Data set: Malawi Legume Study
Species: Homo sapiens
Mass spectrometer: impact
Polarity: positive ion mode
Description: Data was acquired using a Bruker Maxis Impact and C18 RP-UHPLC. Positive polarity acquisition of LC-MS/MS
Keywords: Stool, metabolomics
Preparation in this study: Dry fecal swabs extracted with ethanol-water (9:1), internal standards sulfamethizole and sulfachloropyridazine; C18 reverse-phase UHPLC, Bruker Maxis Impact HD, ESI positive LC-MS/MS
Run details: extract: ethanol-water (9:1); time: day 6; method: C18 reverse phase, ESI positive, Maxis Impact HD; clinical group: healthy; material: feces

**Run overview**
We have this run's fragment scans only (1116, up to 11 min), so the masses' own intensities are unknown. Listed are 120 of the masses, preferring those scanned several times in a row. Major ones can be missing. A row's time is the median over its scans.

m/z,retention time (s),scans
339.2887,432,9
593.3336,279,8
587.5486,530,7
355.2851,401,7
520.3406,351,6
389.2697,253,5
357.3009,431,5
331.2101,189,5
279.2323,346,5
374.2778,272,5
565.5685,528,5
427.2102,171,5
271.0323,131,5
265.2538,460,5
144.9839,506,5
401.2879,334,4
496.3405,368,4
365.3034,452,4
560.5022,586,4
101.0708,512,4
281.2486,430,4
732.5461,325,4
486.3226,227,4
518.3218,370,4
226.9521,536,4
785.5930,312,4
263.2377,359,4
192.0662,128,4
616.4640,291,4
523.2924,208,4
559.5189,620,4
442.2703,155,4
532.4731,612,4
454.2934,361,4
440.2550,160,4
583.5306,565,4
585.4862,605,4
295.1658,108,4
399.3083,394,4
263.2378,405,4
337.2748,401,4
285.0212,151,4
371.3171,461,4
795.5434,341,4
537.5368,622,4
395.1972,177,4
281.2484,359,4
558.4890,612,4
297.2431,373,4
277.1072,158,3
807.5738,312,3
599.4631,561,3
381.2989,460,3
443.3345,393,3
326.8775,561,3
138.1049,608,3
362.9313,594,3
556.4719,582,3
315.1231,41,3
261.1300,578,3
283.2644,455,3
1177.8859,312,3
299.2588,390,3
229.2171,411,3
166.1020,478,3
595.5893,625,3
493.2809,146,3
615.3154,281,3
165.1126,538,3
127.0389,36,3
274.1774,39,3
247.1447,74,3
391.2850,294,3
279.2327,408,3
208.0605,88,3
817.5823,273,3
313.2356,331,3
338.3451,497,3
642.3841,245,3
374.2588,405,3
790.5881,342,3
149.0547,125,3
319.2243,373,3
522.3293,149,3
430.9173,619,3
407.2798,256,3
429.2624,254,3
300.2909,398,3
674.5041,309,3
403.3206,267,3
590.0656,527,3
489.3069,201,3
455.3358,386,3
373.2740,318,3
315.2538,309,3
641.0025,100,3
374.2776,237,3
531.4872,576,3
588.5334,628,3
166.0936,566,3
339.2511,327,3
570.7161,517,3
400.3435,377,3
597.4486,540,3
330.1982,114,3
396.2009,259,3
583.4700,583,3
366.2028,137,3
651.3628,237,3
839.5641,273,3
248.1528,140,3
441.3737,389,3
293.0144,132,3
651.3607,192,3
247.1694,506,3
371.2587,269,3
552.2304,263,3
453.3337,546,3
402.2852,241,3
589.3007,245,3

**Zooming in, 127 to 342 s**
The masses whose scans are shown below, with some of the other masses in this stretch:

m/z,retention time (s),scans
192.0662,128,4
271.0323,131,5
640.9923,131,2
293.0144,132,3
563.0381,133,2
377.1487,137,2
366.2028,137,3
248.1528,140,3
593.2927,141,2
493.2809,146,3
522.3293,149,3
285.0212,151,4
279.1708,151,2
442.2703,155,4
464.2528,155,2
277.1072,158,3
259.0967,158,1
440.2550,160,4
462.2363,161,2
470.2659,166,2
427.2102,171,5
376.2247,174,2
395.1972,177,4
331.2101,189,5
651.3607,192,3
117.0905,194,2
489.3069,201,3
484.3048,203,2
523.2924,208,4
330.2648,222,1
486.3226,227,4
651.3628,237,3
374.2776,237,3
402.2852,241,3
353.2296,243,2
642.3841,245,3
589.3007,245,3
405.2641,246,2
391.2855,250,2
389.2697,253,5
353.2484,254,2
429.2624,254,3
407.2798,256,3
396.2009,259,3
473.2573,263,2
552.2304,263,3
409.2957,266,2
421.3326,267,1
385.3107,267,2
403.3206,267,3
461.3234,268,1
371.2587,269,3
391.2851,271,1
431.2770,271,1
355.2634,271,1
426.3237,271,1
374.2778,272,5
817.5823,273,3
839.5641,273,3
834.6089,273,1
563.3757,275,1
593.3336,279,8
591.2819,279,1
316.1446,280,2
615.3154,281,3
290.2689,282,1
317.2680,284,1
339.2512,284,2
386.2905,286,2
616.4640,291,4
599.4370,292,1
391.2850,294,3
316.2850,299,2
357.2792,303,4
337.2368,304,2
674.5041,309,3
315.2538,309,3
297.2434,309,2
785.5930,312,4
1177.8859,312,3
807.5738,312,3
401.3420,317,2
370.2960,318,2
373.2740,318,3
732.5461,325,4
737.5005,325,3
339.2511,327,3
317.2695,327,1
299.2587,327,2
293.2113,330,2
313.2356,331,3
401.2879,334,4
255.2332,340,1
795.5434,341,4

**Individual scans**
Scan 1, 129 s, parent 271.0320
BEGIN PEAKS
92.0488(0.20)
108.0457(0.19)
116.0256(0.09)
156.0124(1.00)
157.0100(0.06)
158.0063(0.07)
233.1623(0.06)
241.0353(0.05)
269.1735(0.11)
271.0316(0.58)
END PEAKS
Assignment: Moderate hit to sulfamethizole, c1(NS(=O)(=O)c2ccc(N)cc2)nnc(C)s1; C9H10N4O2S2 as [M+H]+. The formula is firmer than the structure.
Peak formulas, by exact mass:
- 92.0488: C6H6N+ (C3H5N3O2S2 lost)
- 156.0124: C6H6NO2S+ (C3H5N3S lost)
- 271.0316: C9H11N4O2S2+ (precursor)

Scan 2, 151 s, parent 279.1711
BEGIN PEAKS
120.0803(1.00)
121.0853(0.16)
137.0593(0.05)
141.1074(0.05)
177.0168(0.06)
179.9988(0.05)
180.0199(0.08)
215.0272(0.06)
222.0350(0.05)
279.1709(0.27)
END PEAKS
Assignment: Ion C15H23N2O3+, likely [M+H]+ of C15H22N2O3; structure open. (p = 0.94). Class: Carboxylic acids and derivatives.
Peak formulas, by exact mass:
- 120.0803: C8H10N+ (C7H13NO3 lost)
- 137.0593: C8H9O2+ (C7H14N2O lost)
- 279.1709: C15H23N2O3+ (precursor)

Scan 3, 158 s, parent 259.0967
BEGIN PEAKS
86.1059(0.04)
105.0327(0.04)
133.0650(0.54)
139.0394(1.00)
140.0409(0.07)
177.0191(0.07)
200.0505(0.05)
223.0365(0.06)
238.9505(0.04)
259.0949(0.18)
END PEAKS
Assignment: Ion formula C15H15O4+; adduct and structure open. Another ion of the same compound would help confirm this. (p = 0.91).
Peak formulas, by exact mass:
- 105.0327: C7H5O+ (C8H10O3 lost)
- 133.0650: C9H9O+ (C6H6O3 lost)
- 139.0394: C7H7O3+ (C8H8O lost)
- 177.0191: C9H5O4+ (C6H10 lost)
- 259.0949: C15H15O4+ (precursor)

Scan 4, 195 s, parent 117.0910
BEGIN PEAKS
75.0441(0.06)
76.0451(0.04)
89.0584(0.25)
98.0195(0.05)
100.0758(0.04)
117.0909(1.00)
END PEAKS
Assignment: Ion C6H13O2+, likely [M+H]+ of C6H12O2; structure open. (p = 0.93).
Peak formulas, by exact mass:
- 75.0441: C3H7O2+ (C3H6 lost)
- 89.0584: C4H9O2+ (C2H4 lost)
- 117.0909: C6H13O2+ (precursor)
Candidates for C6H12O2 [M+H]+, with the chance of each:
- Butyl acetate, CCCCOC(C)=O 37%
- ethyl butanoate, CCCC(=O)OCC 20%
- Ethyl isobutyrate, CCOC(=O)C(C)C 10%
- not listed 33%

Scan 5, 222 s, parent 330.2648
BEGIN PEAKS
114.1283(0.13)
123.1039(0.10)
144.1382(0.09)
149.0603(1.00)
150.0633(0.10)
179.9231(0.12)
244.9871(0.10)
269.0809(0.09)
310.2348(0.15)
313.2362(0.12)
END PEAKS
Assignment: Ion formula C18H36NO4+; adduct and structure open. (p = 0.98).
Peak formulas, by exact mass:
- 114.1283: C7H16N+
- 144.1382: C8H18NO+ (C10H18O3 lost)
- 149.0603: C9H9O2+
- 313.2362: C18H33O4+ (NH3 lost)

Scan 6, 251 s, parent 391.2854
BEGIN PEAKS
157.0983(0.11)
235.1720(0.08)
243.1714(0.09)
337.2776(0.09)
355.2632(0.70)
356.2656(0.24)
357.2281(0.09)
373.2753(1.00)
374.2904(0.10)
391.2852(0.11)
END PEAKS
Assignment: Ion formula C24H39O4+; adduct and structure open. (p = 1.00).
Peak formulas, by exact mass:
- 355.2632: C24H35O2+ (2 H2O lost)
- 373.2753: C24H37O3+ (H2O lost)
- 391.2852: C24H39O4+ (precursor)

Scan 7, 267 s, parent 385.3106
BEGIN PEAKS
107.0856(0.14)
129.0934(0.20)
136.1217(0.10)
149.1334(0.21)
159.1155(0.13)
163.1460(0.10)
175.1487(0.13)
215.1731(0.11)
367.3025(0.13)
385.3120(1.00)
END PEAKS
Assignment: Tentative composition C26H41O2+.

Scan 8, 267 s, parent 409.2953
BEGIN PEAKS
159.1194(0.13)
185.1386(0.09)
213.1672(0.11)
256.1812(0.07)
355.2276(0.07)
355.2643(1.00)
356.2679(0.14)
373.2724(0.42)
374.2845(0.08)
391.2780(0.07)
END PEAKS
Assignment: Ion formula C24H41O5+; adduct and structure open. (p = 1.00). Class: Steroids and steroid derivatives.
Peak formulas, by exact mass:
- 355.2643: C24H35O2+ (3 H2O lost)
- 373.2724: C24H37O3+ (2 H2O lost)

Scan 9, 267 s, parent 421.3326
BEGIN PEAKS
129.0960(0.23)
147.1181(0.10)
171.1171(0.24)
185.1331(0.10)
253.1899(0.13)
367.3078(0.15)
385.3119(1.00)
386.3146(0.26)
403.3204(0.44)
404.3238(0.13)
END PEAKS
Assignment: Ion formula C26H45O4+; adduct and structure open. (p = 0.95).
Peak formulas, by exact mass:
- 171.1171: C13H15+
- 185.1331: C14H17+
- 385.3119: C26H41O2+ (2 H2O lost)
- 403.3204: C26H43O3+ (H2O lost)
Candidates for C26H44O4 [M+H]+, with the chance of each:
- COC(=O)CCC(C)C1CCC2C3C(CCC12C)C1(C)CCC(O)CC1CC3(C)O 14%
- CCOC(=O)CCC(C)C1CCC2C3C(O)CC4CC(O)CCC4(C)C3CCC12C 10%
- CCC1(O)CC2CC(O)CCC2(C)C2CCC3(C)C(C(C)CCC(=O)O)CCC3C21 5%
- not listed 71%

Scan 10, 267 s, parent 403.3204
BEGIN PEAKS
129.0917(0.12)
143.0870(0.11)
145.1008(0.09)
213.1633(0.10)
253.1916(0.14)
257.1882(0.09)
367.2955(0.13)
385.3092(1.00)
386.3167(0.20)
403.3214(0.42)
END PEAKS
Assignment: Ion formula C26H43O3+; adduct and structure open. (p = 1.00). Class: Steroids and steroid derivatives.
Peak formulas, by exact mass:
- 129.0917: C7H13O2+
- 145.1008: C11H13+
- 213.1633: C16H21+ (C10H22O3 lost)
- 257.1882: C18H25O+ (C8H18O2 lost)
- 385.3092: C26H41O2+ (H2O lost)
- 403.3214: C26H43O3+ (precursor)

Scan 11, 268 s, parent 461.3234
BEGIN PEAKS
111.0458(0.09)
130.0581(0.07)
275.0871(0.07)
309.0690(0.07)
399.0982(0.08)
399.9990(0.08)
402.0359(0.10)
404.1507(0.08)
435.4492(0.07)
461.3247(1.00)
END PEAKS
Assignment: Tentative composition C28H45O5+. A better scan would help confirm this.

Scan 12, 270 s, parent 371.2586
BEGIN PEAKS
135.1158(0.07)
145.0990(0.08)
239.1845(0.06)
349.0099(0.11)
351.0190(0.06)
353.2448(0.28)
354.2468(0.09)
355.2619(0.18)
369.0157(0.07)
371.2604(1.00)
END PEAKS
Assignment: Tentative composition C24H35O3+. Possibly formed in the source.

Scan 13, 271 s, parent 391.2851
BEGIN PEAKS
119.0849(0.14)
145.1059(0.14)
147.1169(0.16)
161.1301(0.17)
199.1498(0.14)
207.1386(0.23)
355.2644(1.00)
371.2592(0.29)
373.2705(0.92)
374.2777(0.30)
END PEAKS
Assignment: Ion formula C24H39O4+; adduct and structure open. (p = 1.00). Class: Steroids and steroid derivatives.
Peak formulas, by exact mass:
- 119.0849: C9H11+
- 147.1169: C11H15+
- 207.1386: C13H19O2+ (C11H20O2 lost)
- 355.2644: C24H35O2+ (2 H2O lost)
- 373.2705: C24H37O3+ (H2O lost)

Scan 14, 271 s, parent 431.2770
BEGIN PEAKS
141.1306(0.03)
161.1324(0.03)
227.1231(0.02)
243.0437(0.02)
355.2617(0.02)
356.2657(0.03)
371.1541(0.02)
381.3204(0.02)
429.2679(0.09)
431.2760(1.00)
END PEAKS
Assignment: Tentative composition C24H40NaO5+.

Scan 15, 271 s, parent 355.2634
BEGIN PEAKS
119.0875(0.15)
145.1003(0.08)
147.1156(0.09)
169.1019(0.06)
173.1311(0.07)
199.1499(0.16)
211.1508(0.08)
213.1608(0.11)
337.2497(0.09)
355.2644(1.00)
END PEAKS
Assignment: Ion formula C24H35O2+; adduct and structure open. Possibly formed in the source.

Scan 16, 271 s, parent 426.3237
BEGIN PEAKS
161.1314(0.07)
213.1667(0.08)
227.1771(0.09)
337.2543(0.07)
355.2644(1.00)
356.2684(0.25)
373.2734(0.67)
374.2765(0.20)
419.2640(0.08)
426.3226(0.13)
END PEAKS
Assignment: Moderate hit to cholic acid, CC(CCC(=O)O)C1CCC2C3C(O)CC4CC(O)CCC4(C)C3CC(O)C12C; C24H40O5 as [M+NH4]+. The formula is firmer than the structure.
Peak formulas, by exact mass:
- 161.1314: C12H17+
- 337.2543: C24H33O+
- 355.2644: C24H35O2+
- 373.2734: C24H37O3+ (2 H2O + NH3 lost)
- 426.3226: C24H44NO5+ (precursor)

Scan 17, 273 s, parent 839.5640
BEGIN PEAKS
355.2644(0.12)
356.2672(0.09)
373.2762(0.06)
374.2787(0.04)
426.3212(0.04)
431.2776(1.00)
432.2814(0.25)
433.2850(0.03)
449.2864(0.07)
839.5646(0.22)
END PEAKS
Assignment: Appears at about the same time as scan 16, and the two masses fit one molecule, C24H40O5, as [M+NH4]+ there and [2M+Na]+ here. That would make the ion C48H80NaO10+.
Peak formulas, by exact mass:
- 355.2644: C24H35O2+
- 373.2762: C24H37O3+
- 839.5646: C48H80NaO10+ (precursor)

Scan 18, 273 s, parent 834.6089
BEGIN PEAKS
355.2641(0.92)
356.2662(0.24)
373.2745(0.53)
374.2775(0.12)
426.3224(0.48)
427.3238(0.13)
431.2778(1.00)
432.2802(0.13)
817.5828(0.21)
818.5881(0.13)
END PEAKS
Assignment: Elutes with scan 16, and together they fit one molecule, C24H40O5, as [M+NH4]+ there and [2M+NH4]+ here. That would make the ion C48H84NO10+.
Peak formulas, by exact mass:
- 355.2641: C24H35O2+
- 373.2745: C24H37O3+
- 426.3224: C24H44NO5+
- 431.2778: C26H39O5+
- 817.5828: C48H81O10+ (NH3 lost)

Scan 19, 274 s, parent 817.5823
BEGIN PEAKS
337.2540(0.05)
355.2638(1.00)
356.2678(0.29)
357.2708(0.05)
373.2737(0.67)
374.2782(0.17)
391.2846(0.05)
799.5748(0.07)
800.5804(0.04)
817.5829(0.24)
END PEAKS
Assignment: Comes out with scan 16, and the two masses fit one molecule, C24H40O5, as [M+NH4]+ there and [2M+H]+ here. So this ion is probably C48H81O10+.
Peak formulas, by exact mass:
- 337.2540: C24H33O+
- 355.2638: C24H35O2+
- 373.2737: C24H37O3+
- 391.2846: C24H39O4+
- 799.5748: C48H79O9+ (H2O lost)
- 817.5829: C48H81O10+ (precursor)

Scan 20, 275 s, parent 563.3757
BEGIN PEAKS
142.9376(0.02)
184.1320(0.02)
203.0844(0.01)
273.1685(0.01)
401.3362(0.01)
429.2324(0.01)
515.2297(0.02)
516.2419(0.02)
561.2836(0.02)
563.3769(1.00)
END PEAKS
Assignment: Tentative composition C27H56NaO10+. Another ion of the same compound would help confirm this.

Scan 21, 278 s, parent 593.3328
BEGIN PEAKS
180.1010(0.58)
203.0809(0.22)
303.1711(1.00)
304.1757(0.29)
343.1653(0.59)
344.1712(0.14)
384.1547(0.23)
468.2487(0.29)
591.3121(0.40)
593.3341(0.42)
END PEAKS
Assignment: Ion C33H45N4O6+, likely [M+H]+ of C33H44N4O6; structure open. (p = 0.93). Class: Tetrapyrroles and derivatives.
Peak formulas, by exact mass:
- 180.1010: C10H14NO2+
- 203.0809: C11H11N2O2+
- 303.1711: C17H23N2O3+
- 343.1653: C19H23N2O4+
- 384.1547: C20H22N3O5+
- 593.3341: C33H45N4O6+ (precursor)
Candidates for C33H44N4O6 [M+H]+, with the chance of each:
- Urobilinogen, CCC1=C(C)C(Cc2[nH]c(Cc3[nH]c(CC4NC(=O)C(C)=C4CC)c(C)c3CCC(=O)O)c(CCC(=O)O)c2C)NC1=O 47%
- CCC1=C(C)C(Cc2[nH]c(Cc3[nH]c(CC4NC(=O)C(CC)=C4C)c(C)c3CCC(=O)O)c(CCC(=O)O)c2C)NC1=O 14%
- not listed 39%

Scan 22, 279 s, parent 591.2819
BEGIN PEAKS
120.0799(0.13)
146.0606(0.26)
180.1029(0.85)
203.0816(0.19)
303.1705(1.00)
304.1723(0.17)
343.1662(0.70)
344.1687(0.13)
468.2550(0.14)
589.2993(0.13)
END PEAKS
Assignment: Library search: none. Ranked ion formulas (unconfirmed): C32H39N4O7+ 0.10.

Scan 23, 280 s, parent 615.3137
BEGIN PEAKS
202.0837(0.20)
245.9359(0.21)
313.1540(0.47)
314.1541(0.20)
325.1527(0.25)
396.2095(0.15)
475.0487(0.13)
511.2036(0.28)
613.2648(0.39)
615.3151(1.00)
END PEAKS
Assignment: Comes out with scan 21, and together they fit one molecule, C33H44N4O6, as [M+H]+ there and [M+Na]+ here. So this ion is probably C33H44N4NaO6+.
Peak formulas, by exact mass:
- 314.1541: C22H20NO+
- 615.3151: C33H44N4NaO6+ (precursor)
Candidates for C33H44N4O6 [M+Na]+, with the chance of each:
- Urobilinogen, CCC1=C(C)C(Cc2[nH]c(Cc3[nH]c(CC4NC(=O)C(C)=C4CC)c(C)c3CCC(=O)O)c(CCC(=O)O)c2C)NC1=O 29%
- not listed 71%

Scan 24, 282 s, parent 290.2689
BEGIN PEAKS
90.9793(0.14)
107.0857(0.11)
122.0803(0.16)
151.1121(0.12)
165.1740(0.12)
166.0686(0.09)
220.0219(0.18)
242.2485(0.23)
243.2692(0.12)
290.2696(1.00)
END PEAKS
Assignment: Tentative composition C16H36NO3+. A better scan would help confirm this.

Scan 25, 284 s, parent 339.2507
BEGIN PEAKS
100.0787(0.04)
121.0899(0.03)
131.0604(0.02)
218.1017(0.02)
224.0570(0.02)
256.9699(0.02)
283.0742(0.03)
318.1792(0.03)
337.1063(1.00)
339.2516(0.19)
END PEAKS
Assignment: Tentative composition C18H36NaO4+. A better scan would help confirm this. Much of the strong signal is not assigned to this ion.

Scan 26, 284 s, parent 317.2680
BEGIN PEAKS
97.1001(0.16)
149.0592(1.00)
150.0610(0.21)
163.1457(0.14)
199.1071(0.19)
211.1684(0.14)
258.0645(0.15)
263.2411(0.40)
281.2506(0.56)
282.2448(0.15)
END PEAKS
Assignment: Tentative composition C18H37O4+. A better scan would help confirm this.

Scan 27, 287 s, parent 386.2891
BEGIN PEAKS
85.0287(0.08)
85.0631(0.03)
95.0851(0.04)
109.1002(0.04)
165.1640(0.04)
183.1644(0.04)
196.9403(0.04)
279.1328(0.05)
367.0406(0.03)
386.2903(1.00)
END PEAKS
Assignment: Tentative composition C21H40NO5+. A better scan would help confirm this.

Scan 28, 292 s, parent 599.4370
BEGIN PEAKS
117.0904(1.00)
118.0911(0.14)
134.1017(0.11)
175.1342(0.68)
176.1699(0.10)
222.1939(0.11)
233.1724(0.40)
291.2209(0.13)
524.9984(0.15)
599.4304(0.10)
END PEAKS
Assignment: Tentatively PPG (10), CC(O)COC(C)COC(C)COC(C)COC(C)COC(C)COC(C)COC(C)COC(C)COC(C)CO (C30H62O11, [M+H]+). (p = 0.51). Class: Organooxygen compounds.
Peak formulas, by exact mass:
- 117.0904: C6H13O2+
- 175.1342: C9H19O3+
- 599.4304: C30H63O11+ (precursor)
Candidates for C30H62O11 [M+H]+, with the chance of each:
- PPG (10), CC(O)COC(C)COC(C)COC(C)COC(C)COC(C)COC(C)COC(C)COC(C)COC(C)CO 51%
- CC(O)COC(C)COC(C)COC(C)COC(C)COCC(C)OCC(C)OCC(C)OCC(C)OCC(C)O 17%
- not listed 32%

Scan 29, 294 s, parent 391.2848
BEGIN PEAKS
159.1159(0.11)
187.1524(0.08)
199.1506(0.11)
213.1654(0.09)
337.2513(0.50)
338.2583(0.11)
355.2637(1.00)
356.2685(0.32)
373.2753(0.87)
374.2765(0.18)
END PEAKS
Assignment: Likely cholic acid, CC(CCC(=O)O)C1CCC2C3C(O)CC4CC(O)CCC4(C)C3CC(O)C12C or a close isomer (C24H40O5, [M+H-H2O]+). (p = 0.74).
Peak formulas, by exact mass:
- 159.1159: C12H15+
- 337.2513: C24H33O+ (3 H2O lost)
- 355.2637: C24H35O2+ (2 H2O lost)
- 373.2753: C24H37O3+ (H2O lost)
Candidates, with the chance of each:
- cholic acid, CC(CCC(=O)O)C1CCC2C3C(O)CC4CC(O)CCC4(C)C3CC(O)C12C as [M+H-H2O]+ 35%
- CC(CCC(=O)O)C1CCC2C3CCC4CC(O)CCC4(C)C34OC4CC12C as [M+H]+ 4%
- 3beta-Hydroxy-11-oxo-5beta-cholan-24-oic Acid, CC(CCC(=O)O)C1CCC2C3CCC4CC(O)CCC4(C)C3C(=O)CC12C as [M+H]+ 4%
- CC(CCC(=O)O)C1CCC2C3C(O)CC4CC(O)CCC4(C)C3C(O)CC12C as [M+H-H2O]+ 4%
- 3alpha,12alpha,15alpha-Trihydroxy-5beta-cholan-24-oic Acid, CC(CCC(=O)O)C1CC(O)C2C3CCC4CC(O)CCC4(C)C3CC(O)C12C as [M+H-H2O]+ 4%
- not listed 49%

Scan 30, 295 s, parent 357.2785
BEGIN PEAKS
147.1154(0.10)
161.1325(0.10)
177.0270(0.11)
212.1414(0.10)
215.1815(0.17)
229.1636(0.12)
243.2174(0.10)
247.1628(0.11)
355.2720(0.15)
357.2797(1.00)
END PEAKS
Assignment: Ion formula C24H37O2+; adduct and structure open. A better scan would help confirm this.

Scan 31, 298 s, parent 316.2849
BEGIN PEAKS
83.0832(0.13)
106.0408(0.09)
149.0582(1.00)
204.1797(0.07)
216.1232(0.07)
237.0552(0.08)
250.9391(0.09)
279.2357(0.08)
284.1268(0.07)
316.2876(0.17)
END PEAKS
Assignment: Tentative composition C18H38NO3+.

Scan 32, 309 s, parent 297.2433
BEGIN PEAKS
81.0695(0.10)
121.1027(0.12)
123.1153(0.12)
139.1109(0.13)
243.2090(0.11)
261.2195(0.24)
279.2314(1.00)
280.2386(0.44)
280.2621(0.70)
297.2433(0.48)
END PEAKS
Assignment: Ion formula C18H33O3+; adduct and structure open. (p = 1.00).
Peak formulas, by exact mass:
- 81.0695: C6H9+
- 123.1153: C9H15+ (C9H18O3 lost)
- 139.1109: C9H15O+ (C9H18O2 lost)
- 243.2090: C18H27+ (3 H2O lost)
- 261.2195: C18H29O+ (2 H2O lost)
- 279.2314: C18H31O2+ (H2O lost)
- 297.2433: C18H33O3+ (precursor)

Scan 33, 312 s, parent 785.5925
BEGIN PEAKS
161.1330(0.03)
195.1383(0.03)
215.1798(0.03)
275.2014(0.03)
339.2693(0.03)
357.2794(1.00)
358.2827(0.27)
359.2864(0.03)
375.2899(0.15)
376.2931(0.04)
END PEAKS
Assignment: Ion formula C48H81O8+; adduct and structure open. (p = 1.00). Class: Steroids and steroid derivatives.
Peak formulas, by exact mass:
- 357.2794: C24H37O2+
- 375.2899: C24H39O3+

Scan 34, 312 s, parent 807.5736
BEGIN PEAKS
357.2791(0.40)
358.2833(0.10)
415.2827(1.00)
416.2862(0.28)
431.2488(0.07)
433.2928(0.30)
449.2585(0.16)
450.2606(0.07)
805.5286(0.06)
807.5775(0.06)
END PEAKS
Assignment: Ion formula C48H80NaO8+; adduct and structure open. (p = 1.00). Class: Steroids and steroid derivatives.
Peak formulas, by exact mass:
- 357.2791: C24H37O2+
- 807.5775: C48H80NaO8+ (precursor)

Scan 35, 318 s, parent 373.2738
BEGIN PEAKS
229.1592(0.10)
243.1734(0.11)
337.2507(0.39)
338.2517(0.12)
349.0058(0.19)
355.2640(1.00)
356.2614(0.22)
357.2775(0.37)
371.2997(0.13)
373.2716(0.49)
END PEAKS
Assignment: Ion formula C24H37O3+; adduct and structure open. (p = 0.98).
Peak formulas, by exact mass:
- 229.1592: C16H21O+ (C8H16O2 lost)
- 243.1734: C17H23O+ (C7H14O2 lost)
- 337.2507: C24H33O+ (2 H2O lost)
- 355.2640: C24H35O2+ (H2O lost)
- 373.2716: C24H37O3+ (precursor)

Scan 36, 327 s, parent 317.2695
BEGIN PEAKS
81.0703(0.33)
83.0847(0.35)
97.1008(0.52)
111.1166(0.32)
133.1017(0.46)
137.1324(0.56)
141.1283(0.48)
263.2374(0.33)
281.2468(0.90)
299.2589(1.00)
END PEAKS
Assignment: Ion formula C18H37O4+; adduct and structure open. (p = 1.00).
Peak formulas, by exact mass:
- 81.0703: C6H9+
- 83.0847: C6H11+
- 97.1008: C7H13+
- 111.1166: C8H15+
- 133.1017: C10H13+
- 137.1324: C10H17+
- 141.1283: C9H17O+ (C9H20O3 lost)
- 263.2374: C18H31O+ (3 H2O lost)
- 281.2468: C18H33O2+ (2 H2O lost)
- 299.2589: C18H35O3+ (H2O lost)

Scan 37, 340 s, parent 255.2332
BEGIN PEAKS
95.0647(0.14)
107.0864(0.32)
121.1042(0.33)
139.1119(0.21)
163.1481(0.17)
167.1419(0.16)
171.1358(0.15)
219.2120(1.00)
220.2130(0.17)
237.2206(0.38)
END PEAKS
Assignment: Ion formula C16H31O2+; adduct and structure open. (p = 0.99).
Peak formulas, by exact mass:
- 107.0864: C8H11+
- 139.1119: C9H15O+ (C7H16O lost)
- 167.1419: C11H19O+ (C5H12O lost)
- 219.2120: C16H27+ (2 H2O lost)
- 237.2206: C16H29O+ (H2O lost)

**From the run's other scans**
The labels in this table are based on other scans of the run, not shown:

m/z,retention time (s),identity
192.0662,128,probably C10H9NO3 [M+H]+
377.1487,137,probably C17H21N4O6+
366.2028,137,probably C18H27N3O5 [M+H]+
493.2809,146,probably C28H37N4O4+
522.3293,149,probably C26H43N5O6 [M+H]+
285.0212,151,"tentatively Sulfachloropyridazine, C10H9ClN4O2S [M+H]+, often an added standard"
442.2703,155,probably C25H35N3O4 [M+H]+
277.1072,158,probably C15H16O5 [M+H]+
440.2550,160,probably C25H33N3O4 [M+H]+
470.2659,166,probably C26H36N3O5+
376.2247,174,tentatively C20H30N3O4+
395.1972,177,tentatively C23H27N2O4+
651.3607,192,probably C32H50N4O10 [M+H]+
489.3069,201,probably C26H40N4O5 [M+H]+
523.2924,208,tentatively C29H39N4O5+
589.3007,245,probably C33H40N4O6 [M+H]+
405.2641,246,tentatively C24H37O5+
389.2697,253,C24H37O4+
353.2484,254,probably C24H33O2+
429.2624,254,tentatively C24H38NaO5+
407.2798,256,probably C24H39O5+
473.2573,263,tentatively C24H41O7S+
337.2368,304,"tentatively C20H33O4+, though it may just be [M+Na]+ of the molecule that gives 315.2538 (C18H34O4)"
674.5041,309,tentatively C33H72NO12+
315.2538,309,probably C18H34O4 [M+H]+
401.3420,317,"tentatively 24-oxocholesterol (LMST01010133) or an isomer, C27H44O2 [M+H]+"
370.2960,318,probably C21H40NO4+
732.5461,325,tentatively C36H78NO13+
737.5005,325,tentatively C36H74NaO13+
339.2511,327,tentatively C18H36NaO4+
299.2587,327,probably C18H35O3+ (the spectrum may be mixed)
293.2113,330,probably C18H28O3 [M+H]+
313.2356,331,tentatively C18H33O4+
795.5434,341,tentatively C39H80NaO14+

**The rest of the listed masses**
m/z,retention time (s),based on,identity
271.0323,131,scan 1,"tentatively sulfamethizole or an isomer, C9H10N4O2S2 [M+H]+, often an added standard"
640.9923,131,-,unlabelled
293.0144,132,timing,"probably [M+Na]+ of the molecule that gives 271.0323 (tentatively sulfamethizole or an isomer), often an added standard"
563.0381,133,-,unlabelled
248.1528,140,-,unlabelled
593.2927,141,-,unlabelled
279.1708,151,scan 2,probably C15H22N2O3 [M+H]+
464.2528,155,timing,probably [M+Na]+ of the molecule that gives 442.2703 (C25H35N3O4)
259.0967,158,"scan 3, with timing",probably [M+H-H2O]+ of the molecule that gives 277.1072 (C15H16O5)
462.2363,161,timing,probably [M+Na]+ of the molecule that gives 440.2550 (C25H33N3O4)
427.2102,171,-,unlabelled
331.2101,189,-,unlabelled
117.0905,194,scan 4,probably C6H12O2 [M+H]+
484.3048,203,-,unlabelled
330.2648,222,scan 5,C18H36NO4+
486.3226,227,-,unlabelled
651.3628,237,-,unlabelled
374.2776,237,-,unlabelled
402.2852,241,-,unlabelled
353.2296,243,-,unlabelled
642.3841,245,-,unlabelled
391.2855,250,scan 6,C24H39O4+
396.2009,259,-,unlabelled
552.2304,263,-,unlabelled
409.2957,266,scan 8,C24H41O5+
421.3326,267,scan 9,C26H45O4+
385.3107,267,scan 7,tentatively C26H41O2+
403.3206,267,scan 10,C26H43O3+
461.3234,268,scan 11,tentatively C28H45O5+
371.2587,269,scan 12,tentatively C24H35O3+
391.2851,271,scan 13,C24H39O4+
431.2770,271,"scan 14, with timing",probably [M+Na]+ of the molecule that gives 426.3237 (tentatively cholic acid or an isomer)
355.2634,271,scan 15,probably C24H35O2+
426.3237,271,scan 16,"tentatively cholic acid or an isomer, C24H40O5 [M+NH4]+"
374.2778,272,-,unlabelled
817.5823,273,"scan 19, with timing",probably [2M+H]+ of the molecule that gives 426.3237 (tentatively cholic acid or an isomer)
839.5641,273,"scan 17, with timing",probably [2M+Na]+ of the molecule that gives 426.3237 (tentatively cholic acid or an isomer)
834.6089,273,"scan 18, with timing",probably [2M+NH4]+ of the molecule that gives 426.3237 (tentatively cholic acid or an isomer)
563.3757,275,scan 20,tentatively C27H56NaO10+
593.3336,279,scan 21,probably C33H44N4O6 [M+H]+
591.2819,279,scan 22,unlabelled
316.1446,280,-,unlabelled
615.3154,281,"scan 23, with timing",probably [M+Na]+ of the molecule that gives 593.3336 (C33H44N4O6)
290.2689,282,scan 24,tentatively C16H36NO3+
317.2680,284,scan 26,tentatively C18H37O4+
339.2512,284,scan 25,tentatively C18H36NaO4+ (the spectrum may be mixed)
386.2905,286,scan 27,tentatively C21H40NO5+
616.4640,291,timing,"probably [M+NH4]+ of the molecule that gives 599.4370 (tentatively PPG (10)), usually a lab contaminant"
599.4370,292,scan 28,"tentatively PPG (10), C30H62O11 [M+H]+, usually a lab contaminant"
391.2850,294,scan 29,"likely cholic acid or an isomer, C24H40O5 [M+H-H2O]+"
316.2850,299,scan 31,tentatively C18H38NO3+
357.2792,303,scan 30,probably C24H37O2+
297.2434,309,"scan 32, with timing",probably [M+H-H2O]+ of the molecule that gives 315.2538 (C18H34O4)
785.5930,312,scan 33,C48H81O8+
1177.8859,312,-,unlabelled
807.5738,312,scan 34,C48H80NaO8+
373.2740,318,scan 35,C24H37O3+
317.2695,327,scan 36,C18H37O4+
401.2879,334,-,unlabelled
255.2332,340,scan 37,C16H31O2+

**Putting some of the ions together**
- At 131 s, 2 masses probably come from one molecule, tentatively sulfamethizole or an isomer (C9H10N4O2S2), often an added standard: 271.0323 [M+H]+ and 293.0144 [M+Na]+.
- At 155 s, 2 masses probably come from one molecule, C25H35N3O4: 442.2703 [M+H]+ and 464.2528 [M+Na]+.
- At 158 s, 2 masses probably come from one molecule, C15H16O5: 277.1072 [M+H]+ and 259.0967 [M+H-H2O]+.
- At 160 s, 2 masses probably come from one molecule, C25H33N3O4: 440.2550 [M+H]+ and 462.2363 [M+Na]+.
- At 271 s, 5 masses probably come from one molecule, tentatively cholic acid or an isomer (C24H40O5): 426.3237 [M+NH4]+, 431.2770 [M+Na]+, 817.5823 [2M+H]+, 839.5641 [2M+Na]+ and 834.6089 [2M+NH4]+.
- At 279 s, 2 masses probably come from one molecule, C33H44N4O6: 593.3336 [M+H]+ and 615.3154 [M+Na]+.
- At 292 s, 2 masses probably come from one molecule, tentatively PPG (10) (C30H62O11), usually a lab contaminant: 599.4370 [M+H]+ and 616.4640 [M+NH4]+.
- At 309 s, 2 masses probably come from one molecule, C18H34O4: 315.2538 [M+H]+ and 297.2434 [M+H-H2O]+.